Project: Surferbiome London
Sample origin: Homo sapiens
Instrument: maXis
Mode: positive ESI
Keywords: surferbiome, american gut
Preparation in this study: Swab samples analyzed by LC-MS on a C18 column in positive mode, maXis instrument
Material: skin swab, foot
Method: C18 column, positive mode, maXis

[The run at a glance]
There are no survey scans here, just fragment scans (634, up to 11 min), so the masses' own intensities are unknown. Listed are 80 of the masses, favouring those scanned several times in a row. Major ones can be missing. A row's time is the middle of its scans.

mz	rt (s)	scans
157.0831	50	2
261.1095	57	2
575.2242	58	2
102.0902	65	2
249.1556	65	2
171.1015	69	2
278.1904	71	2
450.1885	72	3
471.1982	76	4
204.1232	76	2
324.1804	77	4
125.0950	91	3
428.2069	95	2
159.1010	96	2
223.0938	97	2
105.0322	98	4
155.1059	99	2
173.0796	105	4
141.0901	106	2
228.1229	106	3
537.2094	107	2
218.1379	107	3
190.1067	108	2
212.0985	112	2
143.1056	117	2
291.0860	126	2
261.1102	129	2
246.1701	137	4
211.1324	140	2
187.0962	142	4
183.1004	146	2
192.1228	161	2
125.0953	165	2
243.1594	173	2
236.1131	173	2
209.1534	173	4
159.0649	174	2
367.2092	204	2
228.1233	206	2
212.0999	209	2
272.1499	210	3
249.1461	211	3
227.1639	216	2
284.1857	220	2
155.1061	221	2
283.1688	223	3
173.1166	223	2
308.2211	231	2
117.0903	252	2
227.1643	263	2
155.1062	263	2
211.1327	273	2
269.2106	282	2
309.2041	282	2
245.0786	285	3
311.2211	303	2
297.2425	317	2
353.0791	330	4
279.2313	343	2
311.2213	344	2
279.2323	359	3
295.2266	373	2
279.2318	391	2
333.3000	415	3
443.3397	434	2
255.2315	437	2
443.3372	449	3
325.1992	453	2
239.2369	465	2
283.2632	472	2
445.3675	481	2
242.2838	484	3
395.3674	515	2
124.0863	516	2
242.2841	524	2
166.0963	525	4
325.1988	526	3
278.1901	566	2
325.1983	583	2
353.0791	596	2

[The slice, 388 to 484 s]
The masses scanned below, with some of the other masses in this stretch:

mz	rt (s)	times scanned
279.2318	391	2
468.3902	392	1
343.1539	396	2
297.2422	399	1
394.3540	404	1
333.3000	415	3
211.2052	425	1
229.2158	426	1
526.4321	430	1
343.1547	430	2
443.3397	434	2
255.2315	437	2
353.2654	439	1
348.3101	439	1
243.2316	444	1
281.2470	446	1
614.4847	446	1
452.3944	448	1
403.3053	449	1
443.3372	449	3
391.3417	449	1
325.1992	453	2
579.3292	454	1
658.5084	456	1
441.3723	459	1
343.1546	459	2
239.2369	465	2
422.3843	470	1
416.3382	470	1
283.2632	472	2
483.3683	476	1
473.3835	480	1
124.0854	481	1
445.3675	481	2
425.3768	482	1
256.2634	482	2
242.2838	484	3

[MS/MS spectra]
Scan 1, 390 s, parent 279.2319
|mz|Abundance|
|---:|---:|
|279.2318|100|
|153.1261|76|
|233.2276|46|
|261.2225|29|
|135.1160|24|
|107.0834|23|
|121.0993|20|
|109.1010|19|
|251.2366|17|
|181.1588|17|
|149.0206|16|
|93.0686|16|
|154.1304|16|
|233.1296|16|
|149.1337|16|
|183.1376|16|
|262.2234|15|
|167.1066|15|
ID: The ion is C18H31O2+.

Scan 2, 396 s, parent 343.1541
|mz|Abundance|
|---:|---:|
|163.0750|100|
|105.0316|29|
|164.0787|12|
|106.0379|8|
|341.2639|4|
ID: [M+H]+ of C20H22O5; a weak lead is Di(propylene glycol) dibenzoate, CC(COCC(C)OC(=O)c1ccccc1)OC(=O)c1ccccc1 or something close to it. This scan alone may not settle the call.
Peaks: 163.0750 C10H11O2+
Ranked candidates for C20H22O5 [M+H]+: Di(propylene glycol) dibenzoate, CC(COCC(C)OC(=O)c1ccccc1)OC(=O)c1ccccc1, p=39%; 3-(3-benzoyloxypropoxy)propyl benzoate, O=C(OCCCOCCCOC(=O)c1ccccc1)c1ccccc1, p=5%; 2-(2-benzoyloxypropoxy)propyl benzoate, CC(COC(=O)c1ccccc1)OCC(C)OC(=O)c1ccccc1, p=5%; something else, p=51%

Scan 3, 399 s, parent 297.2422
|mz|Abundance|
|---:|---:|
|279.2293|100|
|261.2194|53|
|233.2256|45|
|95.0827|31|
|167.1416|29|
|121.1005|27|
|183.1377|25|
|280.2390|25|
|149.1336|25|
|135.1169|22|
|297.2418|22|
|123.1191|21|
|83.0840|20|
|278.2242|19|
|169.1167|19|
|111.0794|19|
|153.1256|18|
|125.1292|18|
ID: The ion is C18H33O3+.
Peaks: 297.2418 C18H33O3+ (precursor); 279.2293 C18H31O2+; 278.2242 C18H30O2+•; 261.2194 C18H29O+; 233.2256 C17H29+; 183.1377 C11H19O2+; 167.1416 C11H19O+; 135.1169 C10H15+; 121.1005 C9H13+; 111.0794 C7H11O+

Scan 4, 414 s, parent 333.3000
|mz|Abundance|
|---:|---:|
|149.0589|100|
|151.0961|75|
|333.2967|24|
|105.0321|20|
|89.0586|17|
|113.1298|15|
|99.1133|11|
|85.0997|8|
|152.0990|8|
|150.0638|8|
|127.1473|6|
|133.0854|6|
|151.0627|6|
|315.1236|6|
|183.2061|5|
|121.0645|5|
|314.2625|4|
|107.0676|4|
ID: C19H41O4+; most likely C19H40O4 as [M+H]+. No structure assigned.

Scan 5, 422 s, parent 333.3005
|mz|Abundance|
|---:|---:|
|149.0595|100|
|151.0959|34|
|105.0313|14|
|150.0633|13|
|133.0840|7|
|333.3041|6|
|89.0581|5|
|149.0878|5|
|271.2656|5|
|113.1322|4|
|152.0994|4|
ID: The ion is C19H41O4+. This scan alone may not settle the call.

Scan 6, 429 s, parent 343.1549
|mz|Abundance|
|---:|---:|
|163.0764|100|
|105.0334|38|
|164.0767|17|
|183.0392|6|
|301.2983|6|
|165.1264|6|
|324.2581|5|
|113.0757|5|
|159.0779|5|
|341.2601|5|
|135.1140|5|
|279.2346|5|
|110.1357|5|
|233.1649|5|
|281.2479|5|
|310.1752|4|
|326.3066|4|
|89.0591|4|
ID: The ion is C20H23O5+.

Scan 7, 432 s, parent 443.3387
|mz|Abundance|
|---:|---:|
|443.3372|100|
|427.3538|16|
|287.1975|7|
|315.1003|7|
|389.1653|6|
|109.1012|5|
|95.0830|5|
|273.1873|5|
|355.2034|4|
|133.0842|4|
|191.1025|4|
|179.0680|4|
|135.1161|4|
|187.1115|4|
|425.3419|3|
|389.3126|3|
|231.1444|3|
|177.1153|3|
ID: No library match. Formula: undetermined. Fragments with one fitting formula: 135.1161 C10H15+, 109.1012 C8H13+.

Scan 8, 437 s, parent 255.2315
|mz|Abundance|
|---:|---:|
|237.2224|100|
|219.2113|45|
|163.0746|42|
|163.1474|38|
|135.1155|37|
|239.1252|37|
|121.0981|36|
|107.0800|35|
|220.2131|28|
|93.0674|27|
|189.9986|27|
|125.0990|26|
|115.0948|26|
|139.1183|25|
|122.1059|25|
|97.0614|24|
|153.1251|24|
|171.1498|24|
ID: Best ion formula, uncertain: C16H31O2+. Some main peaks are unassigned, so the spectrum may be mixed.

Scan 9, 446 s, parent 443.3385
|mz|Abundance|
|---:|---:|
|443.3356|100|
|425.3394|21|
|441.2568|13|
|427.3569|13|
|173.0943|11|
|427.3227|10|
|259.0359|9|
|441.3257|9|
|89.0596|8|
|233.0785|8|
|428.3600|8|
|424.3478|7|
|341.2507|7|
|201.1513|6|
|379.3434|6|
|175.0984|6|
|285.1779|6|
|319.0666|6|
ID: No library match. Formula: undetermined. Fragments with one fitting formula: 89.0596 C4H9O2+. Often a marker: 89.0596 (polyethylene glycol unit); isomers are possible.

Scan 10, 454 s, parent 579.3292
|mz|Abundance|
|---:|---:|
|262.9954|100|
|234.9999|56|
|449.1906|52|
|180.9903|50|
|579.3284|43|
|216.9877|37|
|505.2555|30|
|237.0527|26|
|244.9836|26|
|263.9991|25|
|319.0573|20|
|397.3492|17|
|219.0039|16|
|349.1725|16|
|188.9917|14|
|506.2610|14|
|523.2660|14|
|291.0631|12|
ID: Best ion formula, uncertain: C28H52O10P+.

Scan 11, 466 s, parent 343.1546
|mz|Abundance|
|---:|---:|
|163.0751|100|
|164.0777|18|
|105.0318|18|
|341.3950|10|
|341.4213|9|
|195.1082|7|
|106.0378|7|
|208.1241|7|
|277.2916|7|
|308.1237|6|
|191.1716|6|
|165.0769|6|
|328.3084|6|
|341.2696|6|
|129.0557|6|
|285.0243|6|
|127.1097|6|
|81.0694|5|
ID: Likely Di(propylene glycol) dibenzoate, CC(COCC(C)OC(=O)c1ccccc1)OC(=O)c1ccccc1 or a close isomer (C20H22O5, [M+H]+).
Peaks: 163.0751 C10H11O2+; 81.0694 C6H9+
Ranked candidates for C20H22O5 [M+H]+: Di(propylene glycol) dibenzoate, CC(COCC(C)OC(=O)c1ccccc1)OC(=O)c1ccccc1, p=43%; 2-(2-benzoyloxypropoxy)propyl benzoate, CC(COC(=O)c1ccccc1)OCC(C)OC(=O)c1ccccc1, p=4%; something else, p=53%

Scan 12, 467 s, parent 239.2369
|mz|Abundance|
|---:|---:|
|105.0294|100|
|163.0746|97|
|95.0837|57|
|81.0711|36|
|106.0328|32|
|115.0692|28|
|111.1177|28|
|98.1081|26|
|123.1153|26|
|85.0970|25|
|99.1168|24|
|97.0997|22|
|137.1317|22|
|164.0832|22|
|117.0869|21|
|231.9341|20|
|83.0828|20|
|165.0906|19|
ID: Best ion formula, uncertain: C16H31O+. Some main peaks are unassigned, so the spectrum may be mixed.

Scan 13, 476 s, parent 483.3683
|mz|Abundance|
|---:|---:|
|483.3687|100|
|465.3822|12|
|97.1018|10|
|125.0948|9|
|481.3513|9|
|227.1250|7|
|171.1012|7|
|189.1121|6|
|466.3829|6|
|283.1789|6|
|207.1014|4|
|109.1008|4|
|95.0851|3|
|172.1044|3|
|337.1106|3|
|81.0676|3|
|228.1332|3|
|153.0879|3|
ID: Best ion formula, uncertain: C28H51O6+. Possibly formed in the source.

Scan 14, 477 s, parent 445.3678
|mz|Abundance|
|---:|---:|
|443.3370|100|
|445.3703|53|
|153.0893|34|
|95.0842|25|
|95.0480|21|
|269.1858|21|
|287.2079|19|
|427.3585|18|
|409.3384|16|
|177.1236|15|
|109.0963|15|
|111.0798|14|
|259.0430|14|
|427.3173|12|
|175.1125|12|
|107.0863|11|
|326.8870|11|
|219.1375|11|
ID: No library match. Formula: undetermined.

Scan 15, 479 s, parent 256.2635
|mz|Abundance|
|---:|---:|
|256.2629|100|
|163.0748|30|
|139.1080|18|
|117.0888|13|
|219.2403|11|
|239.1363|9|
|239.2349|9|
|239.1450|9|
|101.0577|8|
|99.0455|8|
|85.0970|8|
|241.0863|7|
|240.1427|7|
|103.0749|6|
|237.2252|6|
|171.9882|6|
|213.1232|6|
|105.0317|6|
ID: Best ion formula, uncertain: C16H34NO+.

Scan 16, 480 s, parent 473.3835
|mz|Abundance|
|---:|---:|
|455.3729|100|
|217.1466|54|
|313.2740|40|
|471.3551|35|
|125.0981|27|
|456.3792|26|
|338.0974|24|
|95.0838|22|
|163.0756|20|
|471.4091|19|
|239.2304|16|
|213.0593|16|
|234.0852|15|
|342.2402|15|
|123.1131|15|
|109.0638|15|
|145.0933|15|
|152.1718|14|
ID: The ion is C27H53O6+. This scan alone may not settle the call. Some main peaks are unassigned, so the spectrum may be mixed.

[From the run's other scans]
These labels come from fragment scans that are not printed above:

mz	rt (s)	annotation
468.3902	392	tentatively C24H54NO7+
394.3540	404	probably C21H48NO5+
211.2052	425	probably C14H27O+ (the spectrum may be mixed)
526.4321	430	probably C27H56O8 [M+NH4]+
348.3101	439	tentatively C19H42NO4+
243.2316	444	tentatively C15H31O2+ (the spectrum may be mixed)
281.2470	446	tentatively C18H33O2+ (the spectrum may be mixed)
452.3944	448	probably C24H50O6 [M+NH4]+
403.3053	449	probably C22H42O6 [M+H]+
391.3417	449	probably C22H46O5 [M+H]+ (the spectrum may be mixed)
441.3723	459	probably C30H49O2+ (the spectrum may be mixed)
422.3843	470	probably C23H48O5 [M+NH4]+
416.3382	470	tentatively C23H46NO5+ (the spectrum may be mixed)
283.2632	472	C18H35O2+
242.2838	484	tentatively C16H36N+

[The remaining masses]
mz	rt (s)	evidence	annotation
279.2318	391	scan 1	probably C18H31O2+
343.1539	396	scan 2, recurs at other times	tentatively Di(propylene glycol) dibenzoate or an isomer, C20H22O5 [M+H]+, usually a lab contaminant (perhaps background, or a peak's tail)
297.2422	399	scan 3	C18H33O3+
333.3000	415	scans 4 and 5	probably C19H40O4 [M+H]+
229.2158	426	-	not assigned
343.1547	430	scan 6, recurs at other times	probably C20H23O5+ (perhaps background, or a peak's tail)
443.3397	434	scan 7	not assigned
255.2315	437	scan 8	tentatively C16H31O2+ (the spectrum may be mixed)
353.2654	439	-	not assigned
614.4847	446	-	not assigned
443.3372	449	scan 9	not assigned
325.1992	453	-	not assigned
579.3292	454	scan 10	tentatively C28H52O10P+
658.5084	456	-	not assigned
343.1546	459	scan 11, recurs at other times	likely Di(propylene glycol) dibenzoate or an isomer, C20H22O5 [M+H]+, usually a lab contaminant (perhaps background, or a peak's tail)
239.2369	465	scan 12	tentatively C16H31O+ (the spectrum may be mixed)
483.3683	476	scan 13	tentatively C28H51O6+
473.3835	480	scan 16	probably C27H53O6+ (the spectrum may be mixed)
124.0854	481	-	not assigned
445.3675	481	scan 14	not assigned
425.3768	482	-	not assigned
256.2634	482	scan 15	tentatively C16H34NO+